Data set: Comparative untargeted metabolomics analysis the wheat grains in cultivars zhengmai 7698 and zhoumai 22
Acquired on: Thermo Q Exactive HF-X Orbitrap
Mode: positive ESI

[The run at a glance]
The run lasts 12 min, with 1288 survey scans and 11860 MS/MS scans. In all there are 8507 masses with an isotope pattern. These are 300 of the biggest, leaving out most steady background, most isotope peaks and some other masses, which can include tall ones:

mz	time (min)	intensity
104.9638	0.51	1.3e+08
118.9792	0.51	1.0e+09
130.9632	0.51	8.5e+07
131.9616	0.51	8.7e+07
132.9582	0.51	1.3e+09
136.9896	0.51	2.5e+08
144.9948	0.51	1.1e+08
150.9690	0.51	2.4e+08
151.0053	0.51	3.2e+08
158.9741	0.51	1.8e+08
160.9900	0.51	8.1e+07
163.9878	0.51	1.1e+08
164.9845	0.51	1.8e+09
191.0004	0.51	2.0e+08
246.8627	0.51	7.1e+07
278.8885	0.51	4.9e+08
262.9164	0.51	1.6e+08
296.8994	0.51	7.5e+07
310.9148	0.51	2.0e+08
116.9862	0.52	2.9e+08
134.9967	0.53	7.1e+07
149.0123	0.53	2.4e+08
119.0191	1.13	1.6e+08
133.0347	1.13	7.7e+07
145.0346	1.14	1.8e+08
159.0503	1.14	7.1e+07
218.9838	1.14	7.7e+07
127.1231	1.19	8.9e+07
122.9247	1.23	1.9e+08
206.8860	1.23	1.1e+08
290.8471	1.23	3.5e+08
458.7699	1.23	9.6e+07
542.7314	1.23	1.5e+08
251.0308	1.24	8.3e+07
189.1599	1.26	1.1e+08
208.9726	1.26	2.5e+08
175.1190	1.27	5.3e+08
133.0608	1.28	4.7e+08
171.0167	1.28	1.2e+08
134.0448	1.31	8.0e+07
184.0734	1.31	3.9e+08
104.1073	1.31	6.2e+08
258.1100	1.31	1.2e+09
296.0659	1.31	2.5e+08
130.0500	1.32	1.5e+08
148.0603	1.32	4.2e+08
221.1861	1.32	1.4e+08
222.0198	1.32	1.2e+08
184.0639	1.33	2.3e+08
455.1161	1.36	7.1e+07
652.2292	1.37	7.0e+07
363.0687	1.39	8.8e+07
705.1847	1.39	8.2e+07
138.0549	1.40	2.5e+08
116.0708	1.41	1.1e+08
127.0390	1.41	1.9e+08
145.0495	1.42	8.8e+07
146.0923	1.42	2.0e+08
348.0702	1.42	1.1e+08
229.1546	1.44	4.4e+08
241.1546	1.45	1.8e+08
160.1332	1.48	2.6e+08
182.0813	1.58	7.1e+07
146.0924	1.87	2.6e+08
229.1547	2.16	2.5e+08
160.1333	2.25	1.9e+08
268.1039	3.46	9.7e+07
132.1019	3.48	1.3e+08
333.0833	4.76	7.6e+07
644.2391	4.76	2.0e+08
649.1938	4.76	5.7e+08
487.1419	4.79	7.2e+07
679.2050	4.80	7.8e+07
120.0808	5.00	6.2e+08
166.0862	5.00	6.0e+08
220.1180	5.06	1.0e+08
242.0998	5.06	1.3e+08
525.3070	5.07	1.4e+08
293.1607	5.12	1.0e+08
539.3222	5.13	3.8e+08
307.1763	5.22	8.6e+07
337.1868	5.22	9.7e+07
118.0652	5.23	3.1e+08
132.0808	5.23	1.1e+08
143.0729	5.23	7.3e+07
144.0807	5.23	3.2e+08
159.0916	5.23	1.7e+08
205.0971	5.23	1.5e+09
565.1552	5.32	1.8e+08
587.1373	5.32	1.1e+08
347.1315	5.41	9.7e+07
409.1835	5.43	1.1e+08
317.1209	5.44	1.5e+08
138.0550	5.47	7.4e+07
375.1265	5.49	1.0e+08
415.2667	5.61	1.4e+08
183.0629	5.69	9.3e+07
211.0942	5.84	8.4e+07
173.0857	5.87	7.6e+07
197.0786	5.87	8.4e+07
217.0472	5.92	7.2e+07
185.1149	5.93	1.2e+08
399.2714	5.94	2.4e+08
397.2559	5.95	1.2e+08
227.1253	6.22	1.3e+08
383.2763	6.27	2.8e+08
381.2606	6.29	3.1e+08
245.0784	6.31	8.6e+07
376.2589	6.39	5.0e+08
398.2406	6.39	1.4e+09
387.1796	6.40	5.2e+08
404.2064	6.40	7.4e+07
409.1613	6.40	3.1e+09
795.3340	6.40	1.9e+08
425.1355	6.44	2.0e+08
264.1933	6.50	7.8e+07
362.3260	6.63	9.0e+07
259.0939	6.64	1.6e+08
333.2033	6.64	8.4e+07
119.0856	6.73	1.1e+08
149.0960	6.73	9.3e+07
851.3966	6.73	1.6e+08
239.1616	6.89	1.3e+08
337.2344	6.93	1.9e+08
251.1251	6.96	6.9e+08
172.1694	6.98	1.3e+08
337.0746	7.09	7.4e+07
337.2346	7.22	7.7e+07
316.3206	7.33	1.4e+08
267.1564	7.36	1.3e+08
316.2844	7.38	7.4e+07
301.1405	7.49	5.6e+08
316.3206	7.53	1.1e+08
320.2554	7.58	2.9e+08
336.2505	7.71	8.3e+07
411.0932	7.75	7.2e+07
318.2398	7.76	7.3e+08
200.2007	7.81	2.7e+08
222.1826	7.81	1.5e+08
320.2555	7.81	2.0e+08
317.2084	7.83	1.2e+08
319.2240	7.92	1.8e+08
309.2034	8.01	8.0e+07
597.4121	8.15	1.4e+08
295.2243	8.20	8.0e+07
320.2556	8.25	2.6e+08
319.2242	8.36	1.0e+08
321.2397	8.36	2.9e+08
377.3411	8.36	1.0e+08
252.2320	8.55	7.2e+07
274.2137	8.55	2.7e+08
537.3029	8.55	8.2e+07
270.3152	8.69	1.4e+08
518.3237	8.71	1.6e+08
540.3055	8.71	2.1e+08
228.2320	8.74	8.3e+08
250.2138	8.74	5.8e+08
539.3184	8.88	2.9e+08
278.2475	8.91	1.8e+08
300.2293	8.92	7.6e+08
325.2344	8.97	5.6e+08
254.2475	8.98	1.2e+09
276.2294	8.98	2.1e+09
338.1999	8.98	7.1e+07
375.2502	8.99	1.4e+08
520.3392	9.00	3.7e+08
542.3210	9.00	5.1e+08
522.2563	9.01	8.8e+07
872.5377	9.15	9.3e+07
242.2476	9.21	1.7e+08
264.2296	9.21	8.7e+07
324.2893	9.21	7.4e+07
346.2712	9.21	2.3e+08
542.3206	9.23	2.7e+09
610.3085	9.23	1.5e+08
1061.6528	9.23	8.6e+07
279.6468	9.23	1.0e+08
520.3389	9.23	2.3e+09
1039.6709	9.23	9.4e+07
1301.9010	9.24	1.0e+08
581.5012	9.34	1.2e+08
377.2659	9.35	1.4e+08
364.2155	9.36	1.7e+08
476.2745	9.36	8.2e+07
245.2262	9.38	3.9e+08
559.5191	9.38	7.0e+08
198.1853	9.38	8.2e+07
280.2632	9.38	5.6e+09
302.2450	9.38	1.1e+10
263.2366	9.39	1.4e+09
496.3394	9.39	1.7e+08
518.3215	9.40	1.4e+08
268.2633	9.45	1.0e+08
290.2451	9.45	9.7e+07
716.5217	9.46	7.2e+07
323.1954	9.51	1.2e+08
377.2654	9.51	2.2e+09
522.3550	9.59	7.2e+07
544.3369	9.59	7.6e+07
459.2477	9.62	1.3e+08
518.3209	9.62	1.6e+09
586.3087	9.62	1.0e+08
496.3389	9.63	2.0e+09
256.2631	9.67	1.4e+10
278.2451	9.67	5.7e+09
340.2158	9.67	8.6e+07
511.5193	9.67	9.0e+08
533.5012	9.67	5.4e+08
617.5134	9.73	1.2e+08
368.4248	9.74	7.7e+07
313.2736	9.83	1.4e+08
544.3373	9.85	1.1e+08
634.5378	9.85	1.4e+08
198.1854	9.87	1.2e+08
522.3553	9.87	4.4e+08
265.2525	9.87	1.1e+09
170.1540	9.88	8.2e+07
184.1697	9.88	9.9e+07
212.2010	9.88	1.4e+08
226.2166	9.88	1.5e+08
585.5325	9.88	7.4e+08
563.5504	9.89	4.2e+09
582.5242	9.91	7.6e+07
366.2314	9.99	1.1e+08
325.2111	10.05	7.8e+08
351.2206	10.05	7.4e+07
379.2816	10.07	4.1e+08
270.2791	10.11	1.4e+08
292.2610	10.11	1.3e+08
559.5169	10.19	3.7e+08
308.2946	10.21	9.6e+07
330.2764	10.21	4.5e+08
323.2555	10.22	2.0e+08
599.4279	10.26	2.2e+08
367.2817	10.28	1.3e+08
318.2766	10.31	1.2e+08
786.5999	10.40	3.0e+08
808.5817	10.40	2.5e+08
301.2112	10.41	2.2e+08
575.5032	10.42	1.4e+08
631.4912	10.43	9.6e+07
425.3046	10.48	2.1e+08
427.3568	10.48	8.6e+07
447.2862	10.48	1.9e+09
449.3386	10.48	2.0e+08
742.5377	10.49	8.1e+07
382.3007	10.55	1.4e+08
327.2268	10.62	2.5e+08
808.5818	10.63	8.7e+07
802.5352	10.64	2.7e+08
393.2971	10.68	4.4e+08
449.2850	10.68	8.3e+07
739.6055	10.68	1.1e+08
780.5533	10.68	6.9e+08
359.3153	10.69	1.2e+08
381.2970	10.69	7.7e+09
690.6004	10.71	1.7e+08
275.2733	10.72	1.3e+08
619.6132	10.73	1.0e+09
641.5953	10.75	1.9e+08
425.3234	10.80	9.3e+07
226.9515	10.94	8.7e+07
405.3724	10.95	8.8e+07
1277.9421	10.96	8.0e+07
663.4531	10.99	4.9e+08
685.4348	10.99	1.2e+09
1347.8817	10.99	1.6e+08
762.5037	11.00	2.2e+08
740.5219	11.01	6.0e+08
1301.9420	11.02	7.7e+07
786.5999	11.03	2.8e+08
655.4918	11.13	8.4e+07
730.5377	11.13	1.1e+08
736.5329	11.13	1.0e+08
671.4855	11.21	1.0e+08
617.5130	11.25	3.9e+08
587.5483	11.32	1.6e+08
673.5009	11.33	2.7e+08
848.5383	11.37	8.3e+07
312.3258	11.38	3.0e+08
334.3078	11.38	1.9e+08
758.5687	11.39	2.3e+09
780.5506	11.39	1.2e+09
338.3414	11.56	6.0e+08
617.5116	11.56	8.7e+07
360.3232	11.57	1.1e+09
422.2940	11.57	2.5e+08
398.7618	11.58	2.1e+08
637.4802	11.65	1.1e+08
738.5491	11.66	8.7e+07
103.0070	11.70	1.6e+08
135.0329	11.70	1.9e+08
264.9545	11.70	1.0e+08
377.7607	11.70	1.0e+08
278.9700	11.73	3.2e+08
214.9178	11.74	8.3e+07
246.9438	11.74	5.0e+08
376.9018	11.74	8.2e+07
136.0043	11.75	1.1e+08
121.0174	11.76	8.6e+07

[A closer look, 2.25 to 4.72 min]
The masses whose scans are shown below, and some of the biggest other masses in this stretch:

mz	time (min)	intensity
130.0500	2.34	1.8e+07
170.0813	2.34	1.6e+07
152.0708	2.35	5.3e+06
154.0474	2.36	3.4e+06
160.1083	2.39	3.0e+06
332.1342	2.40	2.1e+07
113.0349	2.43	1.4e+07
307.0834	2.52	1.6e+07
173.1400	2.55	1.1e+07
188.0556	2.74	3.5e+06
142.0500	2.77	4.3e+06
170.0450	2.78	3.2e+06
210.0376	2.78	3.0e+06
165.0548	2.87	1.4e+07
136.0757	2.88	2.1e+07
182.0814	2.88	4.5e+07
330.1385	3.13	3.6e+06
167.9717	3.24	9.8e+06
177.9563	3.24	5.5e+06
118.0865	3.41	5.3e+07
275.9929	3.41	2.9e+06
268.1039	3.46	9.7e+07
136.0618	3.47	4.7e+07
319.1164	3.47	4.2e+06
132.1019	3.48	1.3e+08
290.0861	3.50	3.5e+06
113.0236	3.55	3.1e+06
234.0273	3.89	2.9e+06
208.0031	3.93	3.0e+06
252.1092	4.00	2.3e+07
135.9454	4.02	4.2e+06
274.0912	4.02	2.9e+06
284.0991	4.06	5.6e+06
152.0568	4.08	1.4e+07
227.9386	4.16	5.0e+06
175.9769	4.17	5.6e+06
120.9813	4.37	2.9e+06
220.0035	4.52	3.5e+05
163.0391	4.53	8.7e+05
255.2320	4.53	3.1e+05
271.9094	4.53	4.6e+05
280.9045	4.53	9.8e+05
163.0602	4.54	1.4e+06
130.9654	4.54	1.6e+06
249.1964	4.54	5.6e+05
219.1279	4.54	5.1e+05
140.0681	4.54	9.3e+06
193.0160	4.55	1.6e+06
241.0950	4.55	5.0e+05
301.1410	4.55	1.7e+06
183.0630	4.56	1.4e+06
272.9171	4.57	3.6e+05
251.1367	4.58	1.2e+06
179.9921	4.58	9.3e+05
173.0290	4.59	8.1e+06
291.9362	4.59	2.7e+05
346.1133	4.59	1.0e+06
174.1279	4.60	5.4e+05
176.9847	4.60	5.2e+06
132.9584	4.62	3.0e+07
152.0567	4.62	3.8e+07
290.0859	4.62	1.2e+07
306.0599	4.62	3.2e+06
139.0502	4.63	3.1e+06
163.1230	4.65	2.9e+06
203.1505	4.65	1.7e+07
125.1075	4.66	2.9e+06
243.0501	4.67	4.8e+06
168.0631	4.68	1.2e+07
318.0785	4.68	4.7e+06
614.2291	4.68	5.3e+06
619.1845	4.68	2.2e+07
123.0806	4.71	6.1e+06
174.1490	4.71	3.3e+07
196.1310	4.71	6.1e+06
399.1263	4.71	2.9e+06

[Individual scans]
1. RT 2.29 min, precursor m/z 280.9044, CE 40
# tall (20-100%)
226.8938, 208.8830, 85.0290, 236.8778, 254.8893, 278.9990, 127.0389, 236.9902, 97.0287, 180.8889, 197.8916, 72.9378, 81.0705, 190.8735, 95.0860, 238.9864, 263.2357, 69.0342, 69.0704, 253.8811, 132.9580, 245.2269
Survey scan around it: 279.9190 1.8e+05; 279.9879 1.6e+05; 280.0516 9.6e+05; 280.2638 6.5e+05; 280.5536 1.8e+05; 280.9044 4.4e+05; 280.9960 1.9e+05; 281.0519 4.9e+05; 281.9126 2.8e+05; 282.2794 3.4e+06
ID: Fragments with one fitting formula: 69.0704 C5H9+, 69.0342 C4H5O+. The spectrum may be mixed.

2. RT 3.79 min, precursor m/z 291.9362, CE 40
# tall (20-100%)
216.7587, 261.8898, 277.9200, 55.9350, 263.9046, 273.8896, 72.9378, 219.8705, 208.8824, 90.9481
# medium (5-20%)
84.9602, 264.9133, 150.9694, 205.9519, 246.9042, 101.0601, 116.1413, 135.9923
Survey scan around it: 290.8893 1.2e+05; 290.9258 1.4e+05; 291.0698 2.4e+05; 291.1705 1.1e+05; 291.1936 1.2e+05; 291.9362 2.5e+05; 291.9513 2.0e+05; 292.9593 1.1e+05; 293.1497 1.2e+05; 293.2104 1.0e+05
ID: Reads as inorganic or metal-containing ion. (p = 0.80) The spectrum may be mixed.

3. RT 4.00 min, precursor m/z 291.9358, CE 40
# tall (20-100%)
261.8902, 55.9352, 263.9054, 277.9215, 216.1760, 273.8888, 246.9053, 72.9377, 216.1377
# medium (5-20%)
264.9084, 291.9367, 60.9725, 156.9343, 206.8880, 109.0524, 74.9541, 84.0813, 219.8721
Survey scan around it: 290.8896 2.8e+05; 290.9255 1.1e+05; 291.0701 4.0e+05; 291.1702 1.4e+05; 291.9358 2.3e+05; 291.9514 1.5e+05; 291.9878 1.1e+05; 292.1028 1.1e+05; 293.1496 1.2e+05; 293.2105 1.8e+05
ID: Reads as inorganic or metal-containing ion. (p = 0.80) The spectrum may be mixed.

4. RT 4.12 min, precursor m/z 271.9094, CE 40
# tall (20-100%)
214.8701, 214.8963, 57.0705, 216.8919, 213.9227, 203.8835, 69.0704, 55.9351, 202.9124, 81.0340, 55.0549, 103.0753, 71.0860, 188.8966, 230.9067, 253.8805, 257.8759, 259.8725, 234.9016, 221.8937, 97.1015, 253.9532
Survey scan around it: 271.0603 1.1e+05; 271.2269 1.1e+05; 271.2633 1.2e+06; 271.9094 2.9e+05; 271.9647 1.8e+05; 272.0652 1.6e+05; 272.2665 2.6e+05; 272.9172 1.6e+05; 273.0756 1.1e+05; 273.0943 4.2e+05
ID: Reads as inorganic or metal-containing ion. (p = 0.80) The spectrum may be mixed.

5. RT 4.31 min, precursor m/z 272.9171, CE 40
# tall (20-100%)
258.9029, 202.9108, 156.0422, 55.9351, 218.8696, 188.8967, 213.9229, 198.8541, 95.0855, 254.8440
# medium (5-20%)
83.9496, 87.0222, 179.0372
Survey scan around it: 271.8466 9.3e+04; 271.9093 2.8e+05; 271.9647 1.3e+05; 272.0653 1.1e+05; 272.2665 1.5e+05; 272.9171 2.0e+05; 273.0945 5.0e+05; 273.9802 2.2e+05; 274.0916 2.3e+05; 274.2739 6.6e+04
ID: Reads as inorganic or metal-containing ion. (p = 0.65) The spectrum may be mixed.

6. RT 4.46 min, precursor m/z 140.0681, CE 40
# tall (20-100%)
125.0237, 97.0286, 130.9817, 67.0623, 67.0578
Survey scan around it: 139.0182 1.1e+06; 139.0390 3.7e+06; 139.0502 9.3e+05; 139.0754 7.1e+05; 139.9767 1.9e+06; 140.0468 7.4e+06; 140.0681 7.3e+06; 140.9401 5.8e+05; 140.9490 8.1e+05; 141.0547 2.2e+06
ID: Unassigned. The spectrum may be mixed.

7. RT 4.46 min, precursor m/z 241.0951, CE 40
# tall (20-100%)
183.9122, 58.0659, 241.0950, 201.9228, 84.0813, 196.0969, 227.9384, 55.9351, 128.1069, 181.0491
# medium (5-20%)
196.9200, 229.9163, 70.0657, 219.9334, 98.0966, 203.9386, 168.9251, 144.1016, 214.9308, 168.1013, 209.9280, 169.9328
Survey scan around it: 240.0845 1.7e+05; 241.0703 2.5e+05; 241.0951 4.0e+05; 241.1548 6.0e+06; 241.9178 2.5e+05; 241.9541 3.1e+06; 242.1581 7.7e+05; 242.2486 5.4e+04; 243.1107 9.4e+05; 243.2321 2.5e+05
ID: Fragments with one fitting formula: 98.0966 C6H12N+, 84.0813 C5H10N+, 70.0657 C4H8N+, 58.0659 C3H8N+. Often a marker: 84.0813 (lysine or pipecolate immonium); isomers are possible. The spectrum may be mixed.

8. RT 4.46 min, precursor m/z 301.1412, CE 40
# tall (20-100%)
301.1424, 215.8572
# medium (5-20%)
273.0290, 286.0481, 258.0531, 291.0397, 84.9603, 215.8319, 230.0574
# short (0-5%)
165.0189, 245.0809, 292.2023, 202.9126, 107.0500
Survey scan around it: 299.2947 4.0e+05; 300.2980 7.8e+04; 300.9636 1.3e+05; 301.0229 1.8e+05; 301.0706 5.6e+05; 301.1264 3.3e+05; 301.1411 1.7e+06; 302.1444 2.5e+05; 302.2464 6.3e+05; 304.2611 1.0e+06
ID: Composition C16H22NaO4+; not identified further. Another ion of the same compound would help confirm this.

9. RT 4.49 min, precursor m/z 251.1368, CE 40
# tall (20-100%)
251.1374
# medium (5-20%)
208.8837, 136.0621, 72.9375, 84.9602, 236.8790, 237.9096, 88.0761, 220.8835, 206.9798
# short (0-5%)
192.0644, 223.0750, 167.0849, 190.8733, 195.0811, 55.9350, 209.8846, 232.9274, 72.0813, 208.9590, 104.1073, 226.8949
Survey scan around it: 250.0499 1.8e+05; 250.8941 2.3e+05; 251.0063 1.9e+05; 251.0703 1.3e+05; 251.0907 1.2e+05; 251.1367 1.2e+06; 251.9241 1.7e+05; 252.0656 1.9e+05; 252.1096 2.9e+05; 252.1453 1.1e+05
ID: Composition C11H20N2NaO3+; not identified further. Another ion of the same compound would help confirm this.

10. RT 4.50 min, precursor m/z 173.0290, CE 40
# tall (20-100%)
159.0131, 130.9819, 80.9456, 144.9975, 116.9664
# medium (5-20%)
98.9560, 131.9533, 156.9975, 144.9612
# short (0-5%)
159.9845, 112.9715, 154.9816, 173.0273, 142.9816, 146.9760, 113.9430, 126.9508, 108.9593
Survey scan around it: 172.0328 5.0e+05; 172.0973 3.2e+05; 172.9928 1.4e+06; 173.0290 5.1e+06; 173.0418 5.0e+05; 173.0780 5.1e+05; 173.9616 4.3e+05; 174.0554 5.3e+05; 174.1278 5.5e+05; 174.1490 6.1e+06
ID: Probably not a sample metabolite as such: magnesium adduct ion, MgC4H6N4ONa+. (p = 0.83)

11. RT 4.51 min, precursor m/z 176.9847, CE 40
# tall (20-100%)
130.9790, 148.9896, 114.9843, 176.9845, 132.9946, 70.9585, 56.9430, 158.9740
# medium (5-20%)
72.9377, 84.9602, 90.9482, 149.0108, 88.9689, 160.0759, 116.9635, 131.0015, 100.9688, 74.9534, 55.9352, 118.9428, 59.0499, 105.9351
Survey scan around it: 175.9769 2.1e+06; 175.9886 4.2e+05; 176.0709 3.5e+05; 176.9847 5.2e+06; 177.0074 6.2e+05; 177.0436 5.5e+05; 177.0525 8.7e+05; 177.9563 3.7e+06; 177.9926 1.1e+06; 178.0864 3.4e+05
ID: Reads as inorganic or metal-containing ion. (p = 0.80)

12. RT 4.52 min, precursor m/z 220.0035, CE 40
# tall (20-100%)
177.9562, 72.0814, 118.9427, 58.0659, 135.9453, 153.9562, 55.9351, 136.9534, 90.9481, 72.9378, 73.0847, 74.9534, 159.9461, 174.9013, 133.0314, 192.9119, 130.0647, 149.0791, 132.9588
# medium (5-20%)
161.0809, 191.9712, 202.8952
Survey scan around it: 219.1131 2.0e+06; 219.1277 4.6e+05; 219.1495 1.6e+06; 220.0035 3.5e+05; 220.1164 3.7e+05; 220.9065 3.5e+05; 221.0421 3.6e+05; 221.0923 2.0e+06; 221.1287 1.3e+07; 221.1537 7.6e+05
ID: Reads as inorganic or metal-containing ion. (p = 0.80) The spectrum may be mixed.

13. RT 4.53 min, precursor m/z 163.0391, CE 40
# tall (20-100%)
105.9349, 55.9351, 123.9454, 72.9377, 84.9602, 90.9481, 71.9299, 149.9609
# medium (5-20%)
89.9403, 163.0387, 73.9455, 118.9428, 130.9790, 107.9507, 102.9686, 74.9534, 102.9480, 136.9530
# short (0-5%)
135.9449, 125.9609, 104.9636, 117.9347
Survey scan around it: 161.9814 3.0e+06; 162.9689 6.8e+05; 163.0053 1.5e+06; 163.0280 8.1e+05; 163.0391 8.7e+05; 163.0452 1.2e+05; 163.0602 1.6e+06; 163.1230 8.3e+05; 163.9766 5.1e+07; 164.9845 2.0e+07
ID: Reads as inorganic or metal-containing ion. (p = 0.80) The spectrum may be mixed.

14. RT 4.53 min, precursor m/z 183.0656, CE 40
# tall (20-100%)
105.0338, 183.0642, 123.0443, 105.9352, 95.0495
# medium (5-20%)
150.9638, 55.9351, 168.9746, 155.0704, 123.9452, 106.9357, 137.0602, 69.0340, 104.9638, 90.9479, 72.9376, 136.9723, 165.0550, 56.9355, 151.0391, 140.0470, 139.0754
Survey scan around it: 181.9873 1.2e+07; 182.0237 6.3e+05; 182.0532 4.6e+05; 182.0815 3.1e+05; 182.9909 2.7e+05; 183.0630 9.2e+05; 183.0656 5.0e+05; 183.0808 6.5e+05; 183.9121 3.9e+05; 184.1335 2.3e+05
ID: Best ion formula, uncertain: C9H11O4+. (p = 0.83) The spectrum may be mixed.
Annotated peaks:
  69.0340 = C4H5O+ (C5H6O3 lost)
  95.0495 = C6H7O+ (C3H4O3 lost)
  105.0338 = C7H5O+ (C2H6O3 lost)
  123.0443 = C7H7O2+ (C2H4O2 lost)
  137.0602 = C8H9O2+ (CH2O2 lost)
  139.0754 = C8H11O2+ (CO2 lost)
  151.0391 = C8H7O3+ (CH4O lost)
  155.0704 = C8H11O3+ (CO lost)
  165.0550 = C9H9O3+ (H2O lost)
  183.0642 = precursor

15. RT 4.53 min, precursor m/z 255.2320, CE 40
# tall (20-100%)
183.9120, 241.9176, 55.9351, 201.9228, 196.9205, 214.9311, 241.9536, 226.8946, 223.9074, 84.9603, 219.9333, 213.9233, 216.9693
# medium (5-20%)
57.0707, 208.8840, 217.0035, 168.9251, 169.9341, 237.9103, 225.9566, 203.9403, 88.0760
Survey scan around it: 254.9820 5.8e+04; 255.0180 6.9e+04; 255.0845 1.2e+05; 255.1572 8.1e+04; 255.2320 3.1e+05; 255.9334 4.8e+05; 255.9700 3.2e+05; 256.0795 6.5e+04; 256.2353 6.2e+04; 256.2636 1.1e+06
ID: Best ion formula, uncertain: C16H31O2+. The call may need more than this one scan. Much of the strong signal is not assigned to this ion. The spectrum may be mixed.

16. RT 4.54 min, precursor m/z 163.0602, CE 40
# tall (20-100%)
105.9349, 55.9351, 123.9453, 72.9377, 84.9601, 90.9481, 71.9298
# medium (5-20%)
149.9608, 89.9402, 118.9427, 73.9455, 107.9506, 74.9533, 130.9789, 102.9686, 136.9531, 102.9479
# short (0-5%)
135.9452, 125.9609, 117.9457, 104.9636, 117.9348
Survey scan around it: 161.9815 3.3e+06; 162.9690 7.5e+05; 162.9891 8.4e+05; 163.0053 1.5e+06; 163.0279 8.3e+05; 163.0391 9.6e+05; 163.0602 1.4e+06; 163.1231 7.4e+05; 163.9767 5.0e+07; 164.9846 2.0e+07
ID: Reads as inorganic or metal-containing ion. (p = 0.80) The spectrum may be mixed.

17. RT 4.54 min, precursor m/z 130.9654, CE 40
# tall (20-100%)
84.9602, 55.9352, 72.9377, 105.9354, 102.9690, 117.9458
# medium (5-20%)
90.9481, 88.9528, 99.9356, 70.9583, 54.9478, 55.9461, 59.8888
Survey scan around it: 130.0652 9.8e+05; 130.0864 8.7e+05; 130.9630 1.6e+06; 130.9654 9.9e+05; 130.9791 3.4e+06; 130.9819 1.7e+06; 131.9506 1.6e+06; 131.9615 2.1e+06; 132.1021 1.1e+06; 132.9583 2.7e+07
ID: Reads as inorganic or metal-containing ion. (p = 0.80) The spectrum may be mixed.

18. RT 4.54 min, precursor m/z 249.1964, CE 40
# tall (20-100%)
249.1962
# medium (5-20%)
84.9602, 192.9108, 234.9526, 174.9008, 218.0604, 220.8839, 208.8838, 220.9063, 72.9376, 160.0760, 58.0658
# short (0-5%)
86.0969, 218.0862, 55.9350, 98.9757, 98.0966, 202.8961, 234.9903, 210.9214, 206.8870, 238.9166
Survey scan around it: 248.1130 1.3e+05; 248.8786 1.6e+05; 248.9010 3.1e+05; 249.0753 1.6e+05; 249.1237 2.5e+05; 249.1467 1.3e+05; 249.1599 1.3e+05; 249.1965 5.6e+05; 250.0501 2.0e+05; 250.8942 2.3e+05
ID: Reads as inorganic or metal-containing ion. (p = 0.80) The spectrum may be mixed.

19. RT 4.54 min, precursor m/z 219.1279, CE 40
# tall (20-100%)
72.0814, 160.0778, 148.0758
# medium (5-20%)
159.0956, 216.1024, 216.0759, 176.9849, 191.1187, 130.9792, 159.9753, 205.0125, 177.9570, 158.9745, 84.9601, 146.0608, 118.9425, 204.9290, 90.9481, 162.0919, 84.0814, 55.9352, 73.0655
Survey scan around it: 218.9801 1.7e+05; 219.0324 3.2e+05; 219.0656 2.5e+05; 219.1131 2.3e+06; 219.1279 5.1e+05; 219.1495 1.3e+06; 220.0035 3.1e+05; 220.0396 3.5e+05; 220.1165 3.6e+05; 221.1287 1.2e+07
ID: Ion C8H19N4OS+, likely [M+H]+ of C8H18N4OS; structure open. (p = 0.84) Class: Carboxylic acids and derivatives. A better scan would help confirm this. The spectrum may be mixed.
Annotated peaks:
  72.0814 = C4H10N+ (C4H9N3OS lost)
  73.0655 = C4H9O+ (C4H10N4S lost)
  84.0814 = C5H10N+ (C3H9N3OS lost)
  159.0956 = C7H15N2S+ (CH4N2O lost)

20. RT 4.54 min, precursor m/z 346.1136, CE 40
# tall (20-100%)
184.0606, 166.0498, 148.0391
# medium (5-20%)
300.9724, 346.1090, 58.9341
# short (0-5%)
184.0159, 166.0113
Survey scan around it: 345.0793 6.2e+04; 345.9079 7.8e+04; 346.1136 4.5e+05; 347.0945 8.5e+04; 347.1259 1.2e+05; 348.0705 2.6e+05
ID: Ion C14H20NO9+, likely [M+H]+ of C14H19NO9; structure open. (p = 0.98).
Annotated peaks:
  148.0391 = C8H6NO2+ (C6H14O7 lost)
  166.0498 = C8H8NO3+ (C6H12O6 lost)
  184.0606 = C8H10NO4+ (C6H10O5 lost)

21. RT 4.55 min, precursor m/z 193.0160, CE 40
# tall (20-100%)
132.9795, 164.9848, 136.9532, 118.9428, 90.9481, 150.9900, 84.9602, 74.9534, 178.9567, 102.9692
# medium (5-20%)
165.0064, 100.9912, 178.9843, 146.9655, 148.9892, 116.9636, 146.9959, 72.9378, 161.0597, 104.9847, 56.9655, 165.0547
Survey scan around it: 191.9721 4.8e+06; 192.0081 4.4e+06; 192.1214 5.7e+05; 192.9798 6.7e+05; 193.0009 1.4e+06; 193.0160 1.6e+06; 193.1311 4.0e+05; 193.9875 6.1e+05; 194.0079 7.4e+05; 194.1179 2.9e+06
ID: Reads as inorganic or metal-containing ion. (p = 0.80) The spectrum may be mixed.

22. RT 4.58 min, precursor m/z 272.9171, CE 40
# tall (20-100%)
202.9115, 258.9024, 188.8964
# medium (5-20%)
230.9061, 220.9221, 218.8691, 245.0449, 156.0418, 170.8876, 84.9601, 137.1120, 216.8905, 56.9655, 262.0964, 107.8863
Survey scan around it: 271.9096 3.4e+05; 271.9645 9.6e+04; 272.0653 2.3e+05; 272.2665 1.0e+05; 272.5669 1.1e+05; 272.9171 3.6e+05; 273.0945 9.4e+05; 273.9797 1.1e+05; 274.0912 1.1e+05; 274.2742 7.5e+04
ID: Reads as inorganic or metal-containing ion. (p = 0.80) The spectrum may be mixed.

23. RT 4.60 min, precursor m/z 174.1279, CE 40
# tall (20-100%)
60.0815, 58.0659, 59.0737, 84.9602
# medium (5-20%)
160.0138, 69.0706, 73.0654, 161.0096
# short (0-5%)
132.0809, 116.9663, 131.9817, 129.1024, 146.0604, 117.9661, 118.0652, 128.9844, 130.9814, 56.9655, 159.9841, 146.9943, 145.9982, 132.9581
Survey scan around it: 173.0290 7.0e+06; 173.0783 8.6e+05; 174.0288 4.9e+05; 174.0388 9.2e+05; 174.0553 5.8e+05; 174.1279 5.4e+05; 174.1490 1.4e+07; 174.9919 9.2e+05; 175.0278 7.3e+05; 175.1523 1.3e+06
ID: Best ion formula, uncertain: C12H16N+. The call may need more than this one scan. (p = 0.76) The spectrum may be mixed.
Annotated peaks:
  58.0659 = C3H8N+ (C9H8 lost)
  60.0815 = C3H10N+ (C9H6 lost)
  69.0706 = C5H9+ (C7H7N lost)
  132.0809 = C9H10N+ (C3H6 lost)

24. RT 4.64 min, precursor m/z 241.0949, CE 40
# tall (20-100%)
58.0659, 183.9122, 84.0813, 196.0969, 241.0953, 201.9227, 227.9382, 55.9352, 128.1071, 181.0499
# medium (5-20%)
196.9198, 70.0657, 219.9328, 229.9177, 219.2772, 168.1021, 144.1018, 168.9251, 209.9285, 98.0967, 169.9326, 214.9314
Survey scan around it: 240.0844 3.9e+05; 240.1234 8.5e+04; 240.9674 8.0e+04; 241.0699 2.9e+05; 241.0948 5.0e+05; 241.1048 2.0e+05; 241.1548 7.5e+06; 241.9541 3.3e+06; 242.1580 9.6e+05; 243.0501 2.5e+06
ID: Best ion formula, uncertain: C9H18KN2O3+. Another ion of the same compound would help confirm this. (p = 0.78) The spectrum may be mixed.
Annotated peaks:
  58.0659 = C3H8N+ (C6H10KNO3 lost)
  70.0657 = C4H8N+ (C5H10KNO3 lost)
  84.0813 = C5H10N+ (C4H8KNO3 lost)
  98.0967 = C6H12N+ (C3H6KNO3 lost)
  128.1071 = C7H14NO+ (C2H4KNO2 lost)
  144.1018 = C7H14NO2+ (C2H4KNO lost)
  168.1021 = C9H14NO2+
  241.0953 = precursor

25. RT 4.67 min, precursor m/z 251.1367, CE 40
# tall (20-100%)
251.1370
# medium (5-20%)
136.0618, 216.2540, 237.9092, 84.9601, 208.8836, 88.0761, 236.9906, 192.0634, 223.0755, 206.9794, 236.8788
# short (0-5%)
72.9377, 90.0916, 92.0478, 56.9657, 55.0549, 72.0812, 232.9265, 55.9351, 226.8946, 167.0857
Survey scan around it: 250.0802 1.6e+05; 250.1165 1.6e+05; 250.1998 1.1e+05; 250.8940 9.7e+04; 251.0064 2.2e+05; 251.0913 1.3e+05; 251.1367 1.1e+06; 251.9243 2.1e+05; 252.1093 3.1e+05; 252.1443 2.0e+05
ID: Composition C11H20N2NaO3+; not identified further. Another ion of the same compound would help confirm this.

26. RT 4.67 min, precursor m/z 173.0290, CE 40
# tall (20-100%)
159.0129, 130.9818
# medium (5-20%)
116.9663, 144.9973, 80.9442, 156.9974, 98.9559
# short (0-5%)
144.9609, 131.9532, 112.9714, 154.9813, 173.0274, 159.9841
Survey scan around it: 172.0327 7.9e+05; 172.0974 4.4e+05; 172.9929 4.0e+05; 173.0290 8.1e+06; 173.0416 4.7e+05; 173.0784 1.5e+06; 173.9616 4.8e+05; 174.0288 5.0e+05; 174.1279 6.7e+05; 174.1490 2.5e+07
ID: Probably not a sample metabolite as such: magnesium adduct ion, MgC4H6N4ONa+. (p = 0.83)

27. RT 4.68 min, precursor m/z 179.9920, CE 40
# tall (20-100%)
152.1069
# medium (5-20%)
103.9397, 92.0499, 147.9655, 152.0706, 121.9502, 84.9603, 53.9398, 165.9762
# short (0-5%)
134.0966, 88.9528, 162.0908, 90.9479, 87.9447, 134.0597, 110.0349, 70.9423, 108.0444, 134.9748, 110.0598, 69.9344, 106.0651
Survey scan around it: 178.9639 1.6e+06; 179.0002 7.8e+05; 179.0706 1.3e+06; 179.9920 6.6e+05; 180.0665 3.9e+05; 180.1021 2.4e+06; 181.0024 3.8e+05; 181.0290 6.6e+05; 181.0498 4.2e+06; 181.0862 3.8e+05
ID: Reads as inorganic or metal-containing ion. (p = 0.80) The spectrum may be mixed.

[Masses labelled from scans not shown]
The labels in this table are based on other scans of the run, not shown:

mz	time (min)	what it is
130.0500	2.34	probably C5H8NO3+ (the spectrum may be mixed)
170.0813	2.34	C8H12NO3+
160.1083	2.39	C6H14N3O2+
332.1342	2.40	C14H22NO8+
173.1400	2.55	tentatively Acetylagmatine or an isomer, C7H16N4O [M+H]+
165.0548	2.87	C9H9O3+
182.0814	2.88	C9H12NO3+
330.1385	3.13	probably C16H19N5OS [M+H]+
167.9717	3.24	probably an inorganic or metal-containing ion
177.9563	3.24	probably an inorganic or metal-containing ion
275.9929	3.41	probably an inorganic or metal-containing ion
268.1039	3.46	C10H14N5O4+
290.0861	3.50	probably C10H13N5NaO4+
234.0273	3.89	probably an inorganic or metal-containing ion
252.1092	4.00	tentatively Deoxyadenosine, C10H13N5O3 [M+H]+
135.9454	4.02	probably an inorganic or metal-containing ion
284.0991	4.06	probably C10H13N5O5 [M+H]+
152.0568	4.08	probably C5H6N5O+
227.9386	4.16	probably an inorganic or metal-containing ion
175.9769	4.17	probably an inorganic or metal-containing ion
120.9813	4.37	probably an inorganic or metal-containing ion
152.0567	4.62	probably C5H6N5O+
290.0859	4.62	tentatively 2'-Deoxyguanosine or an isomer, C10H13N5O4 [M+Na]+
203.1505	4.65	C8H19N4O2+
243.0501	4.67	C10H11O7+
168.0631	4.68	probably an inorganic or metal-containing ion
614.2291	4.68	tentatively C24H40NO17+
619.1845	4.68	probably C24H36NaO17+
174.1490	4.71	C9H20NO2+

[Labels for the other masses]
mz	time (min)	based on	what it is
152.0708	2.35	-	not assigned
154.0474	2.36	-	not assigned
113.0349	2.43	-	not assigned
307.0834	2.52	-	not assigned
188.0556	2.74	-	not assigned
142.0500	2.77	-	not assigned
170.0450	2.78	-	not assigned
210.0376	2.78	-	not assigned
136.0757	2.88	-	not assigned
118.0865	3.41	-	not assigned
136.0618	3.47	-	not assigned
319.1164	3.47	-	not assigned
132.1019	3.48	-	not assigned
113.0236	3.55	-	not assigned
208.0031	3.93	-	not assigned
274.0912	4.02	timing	probably [M+Na]+ of the molecule that gives 252.1092 (tentatively Deoxyadenosine)
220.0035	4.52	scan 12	probably an inorganic or metal-containing ion
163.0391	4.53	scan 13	probably an inorganic or metal-containing ion
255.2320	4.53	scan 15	tentatively C16H31O2+ (the spectrum may be mixed)
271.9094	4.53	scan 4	probably an inorganic or metal-containing ion
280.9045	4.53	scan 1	not assigned
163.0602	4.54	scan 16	probably an inorganic or metal-containing ion
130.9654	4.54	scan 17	probably an inorganic or metal-containing ion
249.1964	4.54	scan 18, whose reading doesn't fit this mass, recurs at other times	not assigned (perhaps background, or a peak's tail)
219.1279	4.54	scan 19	probably C8H18N4OS [M+H]+ (the spectrum may be mixed)
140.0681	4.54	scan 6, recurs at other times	not assigned (perhaps background, or a peak's tail)
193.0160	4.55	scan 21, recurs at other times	probably an inorganic or metal-containing ion (perhaps background, or a peak's tail)
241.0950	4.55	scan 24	tentatively C9H18KN2O3+ (the spectrum may be mixed)
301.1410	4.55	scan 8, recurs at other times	probably C16H22NaO4+ (perhaps background, or a peak's tail)
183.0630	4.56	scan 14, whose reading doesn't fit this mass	not assigned
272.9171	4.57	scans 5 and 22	probably an inorganic or metal-containing ion
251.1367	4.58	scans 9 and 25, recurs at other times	probably C11H20N2NaO3+ (perhaps background, or a peak's tail)
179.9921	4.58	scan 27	probably an inorganic or metal-containing ion
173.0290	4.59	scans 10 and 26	probably a magnesium adduct ion
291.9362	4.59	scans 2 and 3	probably an inorganic or metal-containing ion
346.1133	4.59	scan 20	probably C14H19NO9 [M+H]+
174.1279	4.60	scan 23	tentatively C12H16N+ (the spectrum may be mixed)
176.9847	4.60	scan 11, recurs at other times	probably an inorganic or metal-containing ion (perhaps background, or a peak's tail)
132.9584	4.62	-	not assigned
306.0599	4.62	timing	probably [M+K]+ of the molecule that gives 290.0859 (tentatively 2'-Deoxyguanosine or an isomer)
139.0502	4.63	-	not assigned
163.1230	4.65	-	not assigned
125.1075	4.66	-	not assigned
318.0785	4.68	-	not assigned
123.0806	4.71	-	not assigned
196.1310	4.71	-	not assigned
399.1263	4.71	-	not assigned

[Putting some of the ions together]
- At 4.00 min, 2 masses probably come from one molecule, tentatively Deoxyadenosine (C10H13N5O3): 252.1092 [M+H]+ and 274.0912 [M+Na]+.
- At 4.62 min, 2 masses probably come from one molecule, tentatively 2'-Deoxyguanosine or an isomer (C10H13N5O4): 290.0859 [M+Na]+ and 306.0599 [M+K]+.